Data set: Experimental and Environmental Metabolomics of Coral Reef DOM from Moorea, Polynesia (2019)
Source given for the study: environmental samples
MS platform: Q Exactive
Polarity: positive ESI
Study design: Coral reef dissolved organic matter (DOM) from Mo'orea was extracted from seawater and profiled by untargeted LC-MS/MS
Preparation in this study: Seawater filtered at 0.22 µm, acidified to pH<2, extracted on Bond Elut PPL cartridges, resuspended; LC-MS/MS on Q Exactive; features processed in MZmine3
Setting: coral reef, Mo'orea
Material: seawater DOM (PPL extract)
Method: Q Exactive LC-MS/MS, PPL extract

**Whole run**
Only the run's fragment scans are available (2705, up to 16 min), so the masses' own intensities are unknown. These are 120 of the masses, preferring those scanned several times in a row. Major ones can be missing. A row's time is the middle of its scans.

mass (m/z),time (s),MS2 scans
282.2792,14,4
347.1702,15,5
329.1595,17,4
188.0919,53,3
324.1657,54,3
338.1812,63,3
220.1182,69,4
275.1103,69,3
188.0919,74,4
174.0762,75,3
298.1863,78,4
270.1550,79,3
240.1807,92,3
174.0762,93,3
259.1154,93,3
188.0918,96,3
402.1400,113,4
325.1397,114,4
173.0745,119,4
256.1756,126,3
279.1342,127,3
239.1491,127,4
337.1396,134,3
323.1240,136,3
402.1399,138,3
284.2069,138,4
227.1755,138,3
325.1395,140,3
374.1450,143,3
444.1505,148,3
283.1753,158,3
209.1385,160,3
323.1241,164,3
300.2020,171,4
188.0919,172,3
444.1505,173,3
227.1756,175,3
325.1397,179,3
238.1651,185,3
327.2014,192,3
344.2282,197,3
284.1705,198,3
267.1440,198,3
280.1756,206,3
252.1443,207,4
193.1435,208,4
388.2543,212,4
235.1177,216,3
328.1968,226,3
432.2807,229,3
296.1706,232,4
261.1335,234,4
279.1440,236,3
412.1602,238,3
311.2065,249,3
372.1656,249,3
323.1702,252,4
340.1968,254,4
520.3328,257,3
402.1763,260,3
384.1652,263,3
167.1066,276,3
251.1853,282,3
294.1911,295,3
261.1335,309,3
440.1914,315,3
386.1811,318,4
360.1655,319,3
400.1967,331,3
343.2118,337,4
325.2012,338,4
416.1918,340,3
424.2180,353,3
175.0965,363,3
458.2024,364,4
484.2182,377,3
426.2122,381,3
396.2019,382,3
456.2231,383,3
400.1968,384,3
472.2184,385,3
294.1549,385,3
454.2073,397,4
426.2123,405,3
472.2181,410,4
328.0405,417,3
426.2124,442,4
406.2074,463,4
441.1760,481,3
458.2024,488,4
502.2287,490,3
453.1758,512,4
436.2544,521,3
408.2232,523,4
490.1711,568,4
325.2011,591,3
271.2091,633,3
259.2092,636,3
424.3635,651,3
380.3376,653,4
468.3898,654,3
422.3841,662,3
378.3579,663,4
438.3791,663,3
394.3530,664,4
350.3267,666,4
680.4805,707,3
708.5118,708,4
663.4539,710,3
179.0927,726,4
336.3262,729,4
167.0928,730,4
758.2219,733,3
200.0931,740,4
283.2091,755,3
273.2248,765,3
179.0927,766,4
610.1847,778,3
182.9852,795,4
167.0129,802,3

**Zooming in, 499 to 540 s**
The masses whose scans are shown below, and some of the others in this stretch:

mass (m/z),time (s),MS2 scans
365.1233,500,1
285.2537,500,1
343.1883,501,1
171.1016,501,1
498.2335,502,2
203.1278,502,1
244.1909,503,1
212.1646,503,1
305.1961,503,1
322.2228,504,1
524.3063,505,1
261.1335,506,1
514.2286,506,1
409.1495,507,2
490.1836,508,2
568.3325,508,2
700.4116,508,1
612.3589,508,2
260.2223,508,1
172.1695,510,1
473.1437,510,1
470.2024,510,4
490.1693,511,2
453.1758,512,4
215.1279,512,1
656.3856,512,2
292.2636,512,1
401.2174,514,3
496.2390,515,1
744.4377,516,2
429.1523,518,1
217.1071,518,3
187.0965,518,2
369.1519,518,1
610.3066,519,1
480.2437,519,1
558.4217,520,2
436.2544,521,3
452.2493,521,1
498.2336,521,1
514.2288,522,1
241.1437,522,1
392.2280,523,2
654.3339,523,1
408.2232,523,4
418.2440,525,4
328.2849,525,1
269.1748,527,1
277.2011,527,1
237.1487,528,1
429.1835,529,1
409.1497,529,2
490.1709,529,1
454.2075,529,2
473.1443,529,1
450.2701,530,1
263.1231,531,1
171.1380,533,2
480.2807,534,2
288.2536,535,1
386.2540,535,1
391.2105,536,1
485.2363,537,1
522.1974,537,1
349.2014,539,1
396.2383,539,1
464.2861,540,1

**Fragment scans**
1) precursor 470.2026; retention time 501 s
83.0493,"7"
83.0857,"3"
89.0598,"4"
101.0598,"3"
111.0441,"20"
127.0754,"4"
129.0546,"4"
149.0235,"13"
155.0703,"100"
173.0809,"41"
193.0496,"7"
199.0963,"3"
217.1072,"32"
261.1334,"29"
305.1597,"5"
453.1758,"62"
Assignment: Ion C22H32NO10+, likely [M+NH4]+ of C22H28O10; structure open. Estimated probability 0.93.
Fragment ions:
453.1758 C22H29O10+ (NH3 lost)
305.1597 C14H25O7+
261.1334 C12H21O6+
217.1072 C10H17O5+
193.0496 C10H9O4+
173.0809 C8H13O4+
155.0703 C8H11O3+
149.0235 C8H5O3+
127.0754 C7H11O2+
111.0441 C6H7O2+
89.0598 C4H9O2+
83.0493 C5H7O+
Possible structures for C22H28O10 [M+NH4]+ (probability):
O=C1CCCCC(=O)OCCOCCOC(=O)c2ccccc2C(=O)OCCOCCO1 0.43
O=C1CCCCC(=O)OCCOCCOC(=O)c2cccc(c2)C(=O)OCCOCCO1 0.05
O=C1CCCCC(=O)OCCOC(=O)c2ccccc2C(=O)OCCOCCOCCO1 (in silico) 0.04
something else 0.48

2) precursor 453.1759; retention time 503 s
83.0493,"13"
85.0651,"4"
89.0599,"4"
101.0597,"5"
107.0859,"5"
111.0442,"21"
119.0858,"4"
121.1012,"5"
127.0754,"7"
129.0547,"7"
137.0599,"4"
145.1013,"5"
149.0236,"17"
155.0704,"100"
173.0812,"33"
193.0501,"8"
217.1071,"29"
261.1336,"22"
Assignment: Tentative composition C22H29O10+. Estimated probability 0.85. Likely class: Carboxylic acids and derivatives.
Fragment ions:
261.1336 C12H21O6+
217.1071 C10H17O5+
193.0501 C10H9O4+
173.0812 C8H13O4+
155.0704 C8H11O3+
149.0236 C8H5O3+
145.1013 C11H13+
137.0599 C8H9O2+
129.0547 C6H9O3+
127.0754 C7H11O2+
121.1012 C9H13+
119.0858 C9H11+
111.0442 C6H7O2+
107.0859 C8H11+
101.0597 C5H9O2+
89.0599 C4H9O2+
85.0651 C5H9O+
83.0493 C5H7O+

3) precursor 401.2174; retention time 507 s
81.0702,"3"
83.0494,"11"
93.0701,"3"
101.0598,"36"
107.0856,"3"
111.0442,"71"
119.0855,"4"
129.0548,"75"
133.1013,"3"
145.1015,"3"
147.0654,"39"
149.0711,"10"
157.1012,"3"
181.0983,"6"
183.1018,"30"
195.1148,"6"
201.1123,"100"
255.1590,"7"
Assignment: Composition C20H33O8+; not identified further. Estimated probability 1.00.
Fragment ions:
255.1590 C14H23O4+
201.1123 C10H17O4+
183.1018 C10H15O3+
147.0654 C6H11O4+
129.0548 C6H9O3+
111.0442 C6H7O2+
101.0598 C5H9O2+
83.0494 C5H7O+

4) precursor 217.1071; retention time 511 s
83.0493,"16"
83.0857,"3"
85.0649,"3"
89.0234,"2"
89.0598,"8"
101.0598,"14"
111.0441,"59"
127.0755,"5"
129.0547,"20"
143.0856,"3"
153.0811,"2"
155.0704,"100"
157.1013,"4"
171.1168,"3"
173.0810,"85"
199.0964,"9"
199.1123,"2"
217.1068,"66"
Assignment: Composition C10H17O5+; not identified further. Estimated probability 0.99.
Fragment ions:
217.1068 precursor
199.0964 C10H15O4+ (H2O lost)
173.0810 C8H13O4+ (C2H4O lost)
155.0704 C8H11O3+ (C2H6O2 lost)
129.0547 C6H9O3+ (C4H8O2 lost)
127.0755 C7H11O2+ (C3H6O3 lost)
111.0441 C6H7O2+
101.0598 C5H9O2+
89.0598 C4H9O2+
83.0493 C5H7O+

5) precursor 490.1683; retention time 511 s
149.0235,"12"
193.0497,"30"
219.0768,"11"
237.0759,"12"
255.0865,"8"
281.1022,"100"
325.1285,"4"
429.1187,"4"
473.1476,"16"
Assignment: Unassigned.

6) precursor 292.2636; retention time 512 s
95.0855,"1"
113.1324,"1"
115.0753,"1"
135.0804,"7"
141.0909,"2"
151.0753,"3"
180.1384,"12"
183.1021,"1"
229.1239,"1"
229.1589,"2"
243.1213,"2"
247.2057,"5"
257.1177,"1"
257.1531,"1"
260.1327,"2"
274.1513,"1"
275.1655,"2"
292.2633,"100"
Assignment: Ion C19H34NO+, likely [M+H]+ of C19H33NO; structure open. Estimated probability 0.74.
Fragment ions:
292.2633 precursor
247.2057 C17H27O+ (C2H7N lost)
180.1384 C11H18NO+
135.0804 C9H11O+
113.1324 C8H17+
95.0855 C7H11+

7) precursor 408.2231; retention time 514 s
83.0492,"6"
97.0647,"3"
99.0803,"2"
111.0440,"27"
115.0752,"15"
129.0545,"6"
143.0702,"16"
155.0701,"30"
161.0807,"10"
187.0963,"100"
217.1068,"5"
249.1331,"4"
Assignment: Ion C18H34NO9+, likely [M+NH4]+ of C18H30O9; structure open. Estimated probability 0.99. Likely class: Carboxylic acids and derivatives.
Fragment ions:
249.1331 C11H21O6+
217.1068 C10H17O5+
187.0963 C9H15O4+
161.0807 C7H13O4+
155.0701 C8H11O3+
143.0702 C7H11O3+
129.0545 C6H9O3+
115.0752 C6H11O2+
111.0440 C6H7O2+
83.0492 C5H7O+
Possible structures for C18H30O9 [M+NH4]+ (probability):
COC(=O)CCCCC(=O)OCCOCCOC(=O)CCCCC(=O)OC (in silico) 0.16
CCCC(C(=O)OC)C(=O)OCCOCCOC(=O)C(CCC)C(=O)OC 0.05
COC(=O)C(C(=O)OCCOCCOC(=O)C(C(=O)OC)C(C)C)C(C)C 0.05
something else 0.74

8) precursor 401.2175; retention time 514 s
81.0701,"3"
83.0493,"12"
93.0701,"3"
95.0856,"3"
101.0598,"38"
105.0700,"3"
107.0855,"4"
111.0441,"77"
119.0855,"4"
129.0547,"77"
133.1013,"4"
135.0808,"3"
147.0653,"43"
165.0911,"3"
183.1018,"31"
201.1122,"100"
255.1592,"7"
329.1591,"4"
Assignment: Composition C20H33O8+; not identified further. Estimated probability 1.00.
Fragment ions:
255.1592 C14H23O4+
201.1122 C10H17O4+
183.1018 C10H15O3+
147.0653 C6H11O4+
129.0547 C6H9O3+
119.0855 C9H11+
111.0441 C6H7O2+
101.0598 C5H9O2+
83.0493 C5H7O+

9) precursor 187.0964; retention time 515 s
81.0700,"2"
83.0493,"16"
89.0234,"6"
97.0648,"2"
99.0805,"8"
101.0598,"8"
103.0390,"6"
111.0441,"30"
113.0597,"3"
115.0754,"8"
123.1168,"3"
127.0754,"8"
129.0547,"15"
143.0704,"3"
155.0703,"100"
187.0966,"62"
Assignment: Ion C9H15O4+, likely [M+H]+ of C9H14O4; structure open. Estimated probability 0.75.
Fragment ions:
187.0966 precursor
155.0703 C8H11O3+ (CH4O lost)
129.0547 C6H9O3+ (C3H6O lost)
127.0754 C7H11O2+ (C2H4O2 lost)
115.0754 C6H11O2+ (C3H4O2 lost)
111.0441 C6H7O2+ (C3H8O2 lost)
103.0390 C4H7O3+ (C5H8O lost)
101.0598 C5H9O2+ (C4H6O2 lost)
99.0805 C6H11O+ (C3H4O3 lost)
89.0234 C3H5O3+ (C6H10O lost)
83.0493 C5H7O+

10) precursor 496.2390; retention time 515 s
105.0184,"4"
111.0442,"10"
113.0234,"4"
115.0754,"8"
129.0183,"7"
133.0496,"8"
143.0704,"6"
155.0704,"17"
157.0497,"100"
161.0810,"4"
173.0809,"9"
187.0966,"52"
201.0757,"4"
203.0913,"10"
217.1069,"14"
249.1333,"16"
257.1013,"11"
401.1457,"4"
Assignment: Tentative composition C21H38NO12+. Estimated probability 0.53.
Fragment ions:
401.1457 C18H25O10+
257.1013 C12H17O6+
249.1333 C11H21O6+
217.1069 C10H17O5+
203.0913 C9H15O5+
187.0966 C9H15O4+
173.0809 C8H13O4+
157.0497 C7H9O4+
155.0704 C8H11O3+
143.0704 C7H11O3+
133.0496 C5H9O4+
129.0183 C5H5O4+
115.0754 C6H11O2+
113.0234 C5H5O3+
111.0442 C6H7O2+

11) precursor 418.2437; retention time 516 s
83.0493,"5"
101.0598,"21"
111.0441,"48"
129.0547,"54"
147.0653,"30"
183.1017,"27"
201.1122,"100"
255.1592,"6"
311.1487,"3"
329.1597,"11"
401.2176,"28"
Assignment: C20H32O8, [M+NH4]+: (AA-BD)2 cylic or an isomer (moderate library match). O=C1CCCCC(=O)OCCCCOC(=O)CCCCC(=O)OCCCCO1.
Fragment ions:
401.2176 C20H33O8+ (NH3 lost)
255.1592 C14H23O4+
201.1122 C10H17O4+
183.1017 C10H15O3+
147.0653 C6H11O4+
129.0547 C6H9O3+
111.0441 C6H7O2+
101.0598 C5H9O2+
83.0493 C5H7O+

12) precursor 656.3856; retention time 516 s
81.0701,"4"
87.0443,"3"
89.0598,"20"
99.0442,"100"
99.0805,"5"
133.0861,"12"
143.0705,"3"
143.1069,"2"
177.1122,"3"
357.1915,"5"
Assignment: Ion C30H58NO14+, likely [M+NH4]+ of C30H54O14; structure open. Estimated probability 0.99. Likely class: Carboxylic acids and derivatives.
Fragment ions:
357.1915 C18H29O7+
133.0861 C6H13O3+
99.0805 C6H11O+
99.0442 C5H7O2+
89.0598 C4H9O2+
81.0701 C6H9+

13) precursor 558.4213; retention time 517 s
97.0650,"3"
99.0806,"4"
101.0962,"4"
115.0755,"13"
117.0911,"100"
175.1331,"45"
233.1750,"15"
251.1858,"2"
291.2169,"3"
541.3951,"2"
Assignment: Tentatively PPG (9), CC(O)COC(C)COC(C)COC(C)COC(C)COC(C)COC(C)COC(C)COC(C)CO (C27H56O10, [M+NH4]+). Estimated probability 0.67. Likely class: Organooxygen compounds.
Fragment ions:
233.1750 C12H25O4+
175.1331 C9H19O3+
117.0911 C6H13O2+
115.0755 C6H11O2+
99.0806 C6H11O+
Possible structures for C27H56O10 [M+NH4]+ (probability):
PPG (9), CC(O)COC(C)COC(C)COC(C)COC(C)COC(C)COC(C)COC(C)COC(C)CO 0.67
something else 0.33

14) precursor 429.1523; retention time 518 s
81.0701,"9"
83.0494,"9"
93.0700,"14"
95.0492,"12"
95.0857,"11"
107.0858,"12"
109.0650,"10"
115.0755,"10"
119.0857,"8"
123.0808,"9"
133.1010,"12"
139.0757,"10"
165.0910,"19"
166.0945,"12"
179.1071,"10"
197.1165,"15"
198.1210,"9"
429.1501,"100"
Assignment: Tentative composition C21H26NaO8+. Estimated probability 0.58.
Fragment ions:
429.1501 precursor
197.1165 C11H17O3+
179.1071 C11H15O2+
165.0910 C10H13O2+
139.0757 C8H11O2+
133.1010 C10H13+
123.0808 C8H11O+
119.0857 C9H11+
115.0755 C6H11O2+
109.0650 C7H9O+
107.0858 C8H11+
95.0857 C7H11+
95.0492 C6H7O+
93.0700 C7H9+
83.0494 C5H7O+
81.0701 C6H9+

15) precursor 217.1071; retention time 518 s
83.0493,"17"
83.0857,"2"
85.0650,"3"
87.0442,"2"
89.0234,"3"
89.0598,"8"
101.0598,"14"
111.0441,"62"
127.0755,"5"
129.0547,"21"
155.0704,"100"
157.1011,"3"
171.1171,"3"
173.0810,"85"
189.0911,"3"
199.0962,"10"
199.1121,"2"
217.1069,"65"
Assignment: Composition C10H17O5+; not identified further. Estimated probability 0.99.
Fragment ions:
217.1069 precursor
199.0962 C10H15O4+ (H2O lost)
173.0810 C8H13O4+ (C2H4O lost)
155.0704 C8H11O3+ (C2H6O2 lost)
129.0547 C6H9O3+ (C4H8O2 lost)
127.0755 C7H11O2+ (C3H6O3 lost)
111.0441 C6H7O2+
101.0598 C5H9O2+
89.0598 C4H9O2+
83.0493 C5H7O+

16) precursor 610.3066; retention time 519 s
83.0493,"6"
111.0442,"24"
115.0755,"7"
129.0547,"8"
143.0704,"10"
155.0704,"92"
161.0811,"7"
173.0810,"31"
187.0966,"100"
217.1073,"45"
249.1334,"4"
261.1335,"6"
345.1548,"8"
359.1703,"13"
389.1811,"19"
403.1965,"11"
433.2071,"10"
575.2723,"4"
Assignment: Ion C27H48NO14+, likely [M+NH4]+ of C27H44O14; structure open. Estimated probability 0.82.
Fragment ions:
575.2723 C27H43O13+ (H2O + NH3 lost)
433.2071 C20H33O10+
403.1965 C19H31O9+
389.1811 C18H29O9+
359.1703 C17H27O8+
345.1548 C16H25O8+
261.1335 C12H21O6+
249.1334 C11H21O6+
217.1073 C10H17O5+
187.0966 C9H15O4+
173.0810 C8H13O4+
161.0811 C7H13O4+
155.0704 C8H11O3+
143.0704 C7H11O3+
129.0547 C6H9O3+
115.0755 C6H11O2+
111.0442 C6H7O2+
83.0493 C5H7O+

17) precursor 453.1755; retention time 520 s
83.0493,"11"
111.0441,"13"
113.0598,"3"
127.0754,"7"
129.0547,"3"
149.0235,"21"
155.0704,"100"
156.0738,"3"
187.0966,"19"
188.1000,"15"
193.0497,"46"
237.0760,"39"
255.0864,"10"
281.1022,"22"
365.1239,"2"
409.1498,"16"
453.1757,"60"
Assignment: [M+H]+ of C22H28O10; a weak lead is O=C1CCCCC(=O)OCCOCCOC(=O)c2cccc(c2)C(=O)OCCOCCO1 or something close to it. Estimated probability 0.51. Likely class: Carboxylic acids and derivatives.
Fragment ions:
453.1757 precursor
409.1498 C20H25O9+ (C2H4O lost)
281.1022 C14H17O6+
255.0864 C12H15O6+
237.0760 C12H13O5+
193.0497 C10H9O4+
187.0966 C9H15O4+
155.0704 C8H11O3+
149.0235 C8H5O3+
127.0754 C7H11O2+
111.0441 C6H7O2+
83.0493 C5H7O+

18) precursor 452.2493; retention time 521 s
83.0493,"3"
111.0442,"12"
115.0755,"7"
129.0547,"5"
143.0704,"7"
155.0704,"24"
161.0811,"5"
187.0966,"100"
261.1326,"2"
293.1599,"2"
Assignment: Tentative composition C20H38NO10+. Estimated probability 0.79.
Fragment ions:
187.0966 C9H15O4+
161.0811 C7H13O4+
155.0704 C8H11O3+
143.0704 C7H11O3+
129.0547 C6H9O3+
115.0755 C6H11O2+
111.0442 C6H7O2+
Possible structures for C20H34O10 [M+NH4]+ (probability):
CCCC(=O)C(C)(O)C(=O)OCCOCCOCCOC(=O)C(C)(O)C(=O)CCC 0.17
C=C(C)C(=O)OCC(O)COCCOCCOCCOCC(O)COC(=O)C(=C)C 0.04
CC=CC(=O)OCC(O)COCCOCCOCCOCC(O)COC(=O)C=CC 0.04
something else 0.75

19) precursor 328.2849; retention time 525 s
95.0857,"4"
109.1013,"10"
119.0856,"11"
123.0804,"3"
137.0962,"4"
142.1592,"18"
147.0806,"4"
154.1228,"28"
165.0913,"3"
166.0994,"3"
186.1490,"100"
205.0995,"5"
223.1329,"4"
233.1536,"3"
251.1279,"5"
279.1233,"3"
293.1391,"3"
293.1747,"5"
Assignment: Ion C19H38NO3+, likely [M+H]+ of C19H37NO3; structure open. Estimated probability 0.72.
Fragment ions:
186.1490 C10H20NO2+
154.1228 C9H16NO+
147.0806 C10H11O+
142.1592 C9H20N+
119.0856 C9H11+
109.1013 C8H13+

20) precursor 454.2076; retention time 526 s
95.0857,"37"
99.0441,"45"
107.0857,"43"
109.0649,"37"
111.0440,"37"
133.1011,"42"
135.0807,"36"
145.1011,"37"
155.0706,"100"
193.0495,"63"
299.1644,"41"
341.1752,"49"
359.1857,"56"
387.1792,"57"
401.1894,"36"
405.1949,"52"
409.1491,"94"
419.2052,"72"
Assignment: Tentative composition C22H32NO9+. Estimated probability 0.72.
Fragment ions:
409.1491 C20H25O9+ (C2H7N lost)
359.1857 C21H27O5+ (CH5NO4 lost)
341.1752 C21H25O4+
299.1644 C19H23O3+
193.0495 C10H9O4+
155.0706 C8H11O3+
145.1011 C11H13+
135.0807 C9H11O+
133.1011 C10H13+
111.0440 C6H7O2+
109.0649 C7H9O+
107.0857 C8H11+
99.0441 C5H7O2+
95.0857 C7H11+

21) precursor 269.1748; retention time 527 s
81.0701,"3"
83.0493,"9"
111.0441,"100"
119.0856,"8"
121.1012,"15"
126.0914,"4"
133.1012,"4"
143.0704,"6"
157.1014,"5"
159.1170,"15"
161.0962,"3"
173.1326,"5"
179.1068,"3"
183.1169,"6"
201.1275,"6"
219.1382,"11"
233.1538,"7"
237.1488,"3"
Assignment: Ion C15H25O4+, likely [M+H]+ of C15H24O4; structure open. Estimated probability 0.75.
Fragment ions:
233.1538 C15H21O2+ (2 H2O lost)
219.1382 C14H19O2+
201.1275 C14H17O+
183.1169 C14H15+
173.1326 C13H17+
159.1170 C12H15+
157.1014 C12H13+
143.0704 C7H11O3+
133.1012 C10H13+
121.1012 C9H13+
119.0856 C9H11+
111.0441 C6H7O2+
83.0493 C5H7O+

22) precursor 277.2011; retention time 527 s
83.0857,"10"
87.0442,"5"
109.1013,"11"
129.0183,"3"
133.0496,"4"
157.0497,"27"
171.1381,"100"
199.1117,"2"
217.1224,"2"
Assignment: Ion C14H29O5+, likely [M+H]+ of C14H28O5; structure open. A better scan would help confirm this. Estimated probability 0.91.
Fragment ions:
171.1381 C10H19O2+
133.0496 C5H9O4+
109.1013 C8H13+
87.0442 C4H7O2+
83.0857 C6H11+

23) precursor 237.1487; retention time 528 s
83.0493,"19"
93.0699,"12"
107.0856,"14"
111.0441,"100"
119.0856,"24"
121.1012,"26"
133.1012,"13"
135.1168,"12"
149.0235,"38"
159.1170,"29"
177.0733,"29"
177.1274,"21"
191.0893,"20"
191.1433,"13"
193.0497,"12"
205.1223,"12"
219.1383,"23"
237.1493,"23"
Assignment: Ion C14H21O3+, likely [M+H]+ of C14H20O3; structure open. Estimated probability 0.85.
Fragment ions:
237.1493 precursor
219.1383 C14H19O2+ (H2O lost)
205.1223 C13H17O2+ (CH4O lost)
191.1433 C13H19O+ (CH2O2 lost)
177.1274 C12H17O+ (C2H4O2 lost)
159.1170 C12H15+ (C2H6O3 lost)
135.1168 C10H15+
133.1012 C10H13+
121.1012 C9H13+
119.0856 C9H11+
111.0441 C6H7O2+
107.0856 C8H11+
93.0699 C7H9+
83.0493 C5H7O+

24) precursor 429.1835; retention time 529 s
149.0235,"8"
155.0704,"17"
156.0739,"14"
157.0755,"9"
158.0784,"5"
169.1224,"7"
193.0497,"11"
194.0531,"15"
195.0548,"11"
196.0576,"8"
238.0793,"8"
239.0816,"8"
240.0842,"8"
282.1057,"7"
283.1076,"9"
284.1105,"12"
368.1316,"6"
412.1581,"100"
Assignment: Precursor loses NH3 to 412.1581. By mass alone: 169.1224 C10H17O2+, 155.0704 C8H11O3+.

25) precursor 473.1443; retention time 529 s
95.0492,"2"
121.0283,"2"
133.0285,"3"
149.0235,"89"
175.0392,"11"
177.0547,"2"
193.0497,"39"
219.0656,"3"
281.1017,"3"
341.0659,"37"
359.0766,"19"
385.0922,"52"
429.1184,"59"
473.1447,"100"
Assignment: [M+H]+ of C24H24O10; a weak lead is O=C1OCCOCCOC(=O)c2cccc(c2)C(=O)OCCOCCOC(=O)c2cccc1c2 or something close to it. Estimated probability 0.52. Likely class: Carboxylic acids and derivatives.
Fragment ions:
473.1447 precursor
429.1184 C22H21O9+ (C2H4O lost)
385.0922 C20H17O8+ (C4H8O2 lost)
359.0766 C18H15O8+
341.0659 C18H13O7+
193.0497 C10H9O4+
175.0392 C10H7O3+
149.0235 C8H5O3+

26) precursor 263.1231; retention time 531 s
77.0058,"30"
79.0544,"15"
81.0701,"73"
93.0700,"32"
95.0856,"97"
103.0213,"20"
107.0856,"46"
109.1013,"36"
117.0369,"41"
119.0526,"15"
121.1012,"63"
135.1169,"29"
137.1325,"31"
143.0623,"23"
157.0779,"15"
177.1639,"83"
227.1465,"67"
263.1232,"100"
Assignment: Tentative composition C13H24ClOS+. Estimated probability 0.53.
Fragment ions:
263.1232 precursor
227.1465 C13H23OS+ (HCl lost)
177.1639 C13H21+
157.0779 C9H14Cl+
143.0623 C8H12Cl+
137.1325 C10H17+
135.1169 C10H15+
121.1012 C9H13+
119.0526 C5H11OS+
117.0369 C5H9OS+
109.1013 C8H13+
107.0856 C8H11+
103.0213 C4H7OS+
95.0856 C7H11+
93.0700 C7H9+
81.0701 C6H9+
79.0544 C6H7+
77.0058 C2H5OS+

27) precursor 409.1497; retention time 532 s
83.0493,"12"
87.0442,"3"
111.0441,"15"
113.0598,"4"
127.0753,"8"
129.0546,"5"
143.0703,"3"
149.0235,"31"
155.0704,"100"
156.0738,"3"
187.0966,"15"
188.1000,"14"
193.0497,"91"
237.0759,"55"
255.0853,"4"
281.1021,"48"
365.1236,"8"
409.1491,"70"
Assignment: [M+H]+ of C20H24O9; a weak lead is O=C1CCCCC(=O)OCCOC(=O)c2ccccc2C(=O)OCCOCCO1 or something close to it. Estimated probability 0.51. Likely class: Carboxylic acids and derivatives.
Fragment ions:
409.1491 precursor
365.1236 C18H21O8+ (C2H4O lost)
281.1021 C14H17O6+
237.0759 C12H13O5+
193.0497 C10H9O4+
187.0966 C9H15O4+
155.0704 C8H11O3+
149.0235 C8H5O3+
129.0546 C6H9O3+
127.0753 C7H11O2+
113.0598 C6H9O2+
111.0441 C6H7O2+
83.0493 C5H7O+
Possible structures for C20H24O9 [M+H]+ (probability):
O=C1CCCCC(=O)OCCOC(=O)c2ccccc2C(=O)OCCOCCO1 0.06
O=C1CCCCC(=O)OCCOC(=O)c2cccc(c2)C(=O)OCCOCCO1 0.06
something else 0.88

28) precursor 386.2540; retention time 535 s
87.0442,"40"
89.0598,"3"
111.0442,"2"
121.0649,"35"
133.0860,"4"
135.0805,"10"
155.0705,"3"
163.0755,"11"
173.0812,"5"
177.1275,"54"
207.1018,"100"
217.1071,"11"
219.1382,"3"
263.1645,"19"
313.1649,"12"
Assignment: Likely Cc1cc(CCC(=O)OCCOCCOCCO)cc(C(C)(C)C)c1O (C20H32O6, [M+NH4]+). Estimated probability 0.80.
Fragment ions:
313.1649 C16H25O6+ (C4H11N lost)
217.1071 C10H17O5+
207.1018 C12H15O3+
177.1275 C12H17O+
173.0812 C8H13O4+
163.0755 C10H11O2+
135.0805 C9H11O+
121.0649 C8H9O+
87.0442 C4H7O2+
Possible structures for C20H32O6 [M+NH4]+ (probability):
Cc1cc(CCC(=O)OCCOCCOCCO)cc(C(C)(C)C)c1O 0.80
something else 0.20

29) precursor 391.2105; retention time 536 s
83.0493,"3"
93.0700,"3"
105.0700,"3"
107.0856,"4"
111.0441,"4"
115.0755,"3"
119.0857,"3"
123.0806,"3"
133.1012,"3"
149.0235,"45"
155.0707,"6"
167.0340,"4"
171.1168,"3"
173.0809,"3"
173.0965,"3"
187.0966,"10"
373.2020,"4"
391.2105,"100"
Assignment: Appears at about the same time as scan 28, and together they fit one molecule, C20H32O6, as [M+NH4]+ there and [M+Na]+ here. Without that clue: Ion C22H31O6+, likely [M+H]+ of C22H30O6; structure open. Estimated probability 0.86.
Fragment ions:
391.2105 precursor
373.2020 C22H29O5+ (H2O lost)
187.0966 C9H15O4+
173.0965 C12H13O+
173.0809 C8H13O4+
171.1168 C13H15+
167.0340 C8H7O4+
155.0707 C8H11O3+
149.0235 C8H5O3+
133.1012 C10H13+
123.0806 C8H11O+
119.0857 C9H11+
115.0755 C6H11O2+
111.0441 C6H7O2+
107.0856 C8H11+
105.0700 C8H9+
93.0700 C7H9+
83.0493 C5H7O+

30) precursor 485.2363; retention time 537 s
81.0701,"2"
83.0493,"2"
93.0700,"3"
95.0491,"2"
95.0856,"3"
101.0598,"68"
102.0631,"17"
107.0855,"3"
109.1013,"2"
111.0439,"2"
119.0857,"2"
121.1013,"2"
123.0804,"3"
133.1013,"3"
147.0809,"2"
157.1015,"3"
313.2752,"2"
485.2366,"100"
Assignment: Ion C22H38NaO10+, likely [M+Na]+ of C22H38O10; structure open. A better scan would help confirm this. Estimated probability 0.72.
Fragment ions:
485.2366 precursor
133.1013 C10H13+
101.0598 C5H9O2+

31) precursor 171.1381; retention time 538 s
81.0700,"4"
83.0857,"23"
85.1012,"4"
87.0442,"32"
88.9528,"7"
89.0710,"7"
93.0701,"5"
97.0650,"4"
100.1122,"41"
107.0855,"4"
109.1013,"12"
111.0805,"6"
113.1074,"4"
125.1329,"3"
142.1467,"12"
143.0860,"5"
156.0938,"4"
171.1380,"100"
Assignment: Ion C10H19O2+, likely [M+H]+ of C10H18O2; structure open. Estimated probability 0.95.
Fragment ions:
171.1380 precursor
125.1329 C9H17+ (CH2O2 lost)
111.0805 C7H11O+ (C3H8O lost)
109.1013 C8H13+ (C2H6O2 lost)
107.0855 C8H11+
97.0650 C6H9O+ (C4H10O lost)
93.0701 C7H9+
87.0442 C4H7O2+ (C6H12 lost)
85.1012 C6H13+ (C4H6O2 lost)
83.0857 C6H11+ (C4H8O2 lost)
81.0700 C6H9+ (C4H10O2 lost)

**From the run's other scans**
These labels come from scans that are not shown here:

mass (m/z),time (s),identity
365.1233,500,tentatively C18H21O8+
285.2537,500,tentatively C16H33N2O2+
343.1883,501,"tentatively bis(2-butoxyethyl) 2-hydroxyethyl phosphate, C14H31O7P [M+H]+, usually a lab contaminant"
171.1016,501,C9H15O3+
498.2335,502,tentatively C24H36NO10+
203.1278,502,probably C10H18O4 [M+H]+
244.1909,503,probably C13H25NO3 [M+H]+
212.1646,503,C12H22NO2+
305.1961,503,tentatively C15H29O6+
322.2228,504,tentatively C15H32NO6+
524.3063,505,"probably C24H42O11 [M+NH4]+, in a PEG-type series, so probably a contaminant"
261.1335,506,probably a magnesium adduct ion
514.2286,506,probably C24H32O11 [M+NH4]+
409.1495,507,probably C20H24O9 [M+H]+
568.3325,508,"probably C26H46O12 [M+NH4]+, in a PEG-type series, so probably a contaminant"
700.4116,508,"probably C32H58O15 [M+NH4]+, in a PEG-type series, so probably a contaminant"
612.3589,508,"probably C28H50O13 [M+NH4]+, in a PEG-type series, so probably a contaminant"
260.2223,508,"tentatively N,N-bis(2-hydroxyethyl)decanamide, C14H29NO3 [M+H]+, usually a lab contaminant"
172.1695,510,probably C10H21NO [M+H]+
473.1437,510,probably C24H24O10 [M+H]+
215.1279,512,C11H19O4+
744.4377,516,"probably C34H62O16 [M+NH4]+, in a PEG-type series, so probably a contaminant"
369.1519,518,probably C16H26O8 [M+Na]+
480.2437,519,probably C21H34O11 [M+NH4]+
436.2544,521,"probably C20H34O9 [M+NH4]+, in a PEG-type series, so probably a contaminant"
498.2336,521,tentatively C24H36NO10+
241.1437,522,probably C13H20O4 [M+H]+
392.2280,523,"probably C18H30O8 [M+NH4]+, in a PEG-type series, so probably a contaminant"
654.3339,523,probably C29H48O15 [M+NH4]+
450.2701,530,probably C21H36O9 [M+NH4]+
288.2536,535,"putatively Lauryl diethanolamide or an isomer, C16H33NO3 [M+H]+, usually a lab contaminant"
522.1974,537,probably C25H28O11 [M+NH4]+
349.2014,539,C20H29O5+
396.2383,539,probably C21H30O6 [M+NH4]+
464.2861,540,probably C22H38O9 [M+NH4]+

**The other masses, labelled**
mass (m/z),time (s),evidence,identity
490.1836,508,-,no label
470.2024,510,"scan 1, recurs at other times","probably C22H28O10 [M+NH4]+ (perhaps background, or a peak's tail)"
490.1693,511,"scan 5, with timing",probably [M+NH4]+ of the molecule that gives 473.1437 (C24H24O10)
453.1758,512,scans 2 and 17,"tentatively O=C1CCCCC(=O)OCCOCCOC(=O)c2cccc(c2)C(=O)OCCOCCO1 or an isomer, C22H28O10 [M+H]+, usually a lab contaminant"
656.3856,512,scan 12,"probably C30H54O14 [M+NH4]+, in a PEG-type series, so probably a contaminant"
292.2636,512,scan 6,probably C19H33NO [M+H]+
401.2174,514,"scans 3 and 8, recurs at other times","C20H33O8+ (perhaps background, or a peak's tail)"
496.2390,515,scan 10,tentatively C21H38NO12+
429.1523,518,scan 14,tentatively C21H26NaO8+
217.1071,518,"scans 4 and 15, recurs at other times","C10H17O5+ (perhaps background, or a peak's tail)"
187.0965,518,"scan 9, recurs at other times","probably C9H14O4 [M+H]+ (perhaps background, or a peak's tail)"
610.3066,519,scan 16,probably C27H44O14 [M+NH4]+
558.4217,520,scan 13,"tentatively PPG (9), C27H56O10 [M+NH4]+, usually a lab contaminant"
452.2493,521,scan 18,tentatively C20H38NO10+
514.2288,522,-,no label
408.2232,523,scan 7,probably C18H30O9 [M+NH4]+
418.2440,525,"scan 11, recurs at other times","tentatively (AA-BD)2 cylic or an isomer, C20H32O8 [M+NH4]+, usually a lab contaminant (perhaps background, or a peak's tail)"
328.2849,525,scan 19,probably C19H37NO3 [M+H]+
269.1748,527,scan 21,probably C15H24O4 [M+H]+
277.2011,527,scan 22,probably C14H28O5 [M+H]+
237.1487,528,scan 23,probably C14H20O3 [M+H]+
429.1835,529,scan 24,no label
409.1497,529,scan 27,"tentatively O=C1CCCCC(=O)OCCOC(=O)c2ccccc2C(=O)OCCOCCO1 or an isomer, C20H24O9 [M+H]+, usually a lab contaminant"
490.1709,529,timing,"probably [M+NH4]+ of the molecule that gives 473.1443 (C24H24O10), usually a lab contaminant"
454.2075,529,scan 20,tentatively C22H32NO9+
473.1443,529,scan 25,"tentatively O=C1OCCOCCOC(=O)c2cccc(c2)C(=O)OCCOCCOC(=O)c2cccc1c2 or an isomer, C24H24O10 [M+H]+, usually a lab contaminant"
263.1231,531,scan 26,tentatively C13H24ClOS+
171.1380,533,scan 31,probably C10H18O2 [M+H]+
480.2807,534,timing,probably [M+NH4]+ of the molecule that gives 485.2363 (C22H38O10)
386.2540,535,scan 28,"likely Cc1cc(CCC(=O)OCCOCCOCCO)cc(C(C)(C)C)c1O, C20H32O6 [M+NH4]+, usually a lab contaminant"
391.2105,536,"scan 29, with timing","probably C22H30O6 [M+H]+, though it may just be [M+Na]+ of the molecule that gives 386.2540 (likely Cc1cc(CCC(=O)OCCOCCOCCO)cc(C(C)(C)C)c1O), usually a lab contaminant"
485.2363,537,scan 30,probably C22H38O10 [M+Na]+

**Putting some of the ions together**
- At 510 s, 2 masses probably come from one molecule, C24H24O10: 473.1437 [M+H]+ and 490.1693 [M+NH4]+.
- At 529 s, 2 masses probably come from one molecule, tentatively O=C1OCCOCCOC(=O)c2cccc(c2)C(=O)OCCOCCOC(=O)c2cccc1c2 or an isomer (C24H24O10), usually a lab contaminant: 473.1443 [M+H]+ and 490.1709 [M+NH4]+.
- At 537 s, 2 masses probably come from one molecule, C22H38O10: 485.2363 [M+Na]+ and 480.2807 [M+NH4]+.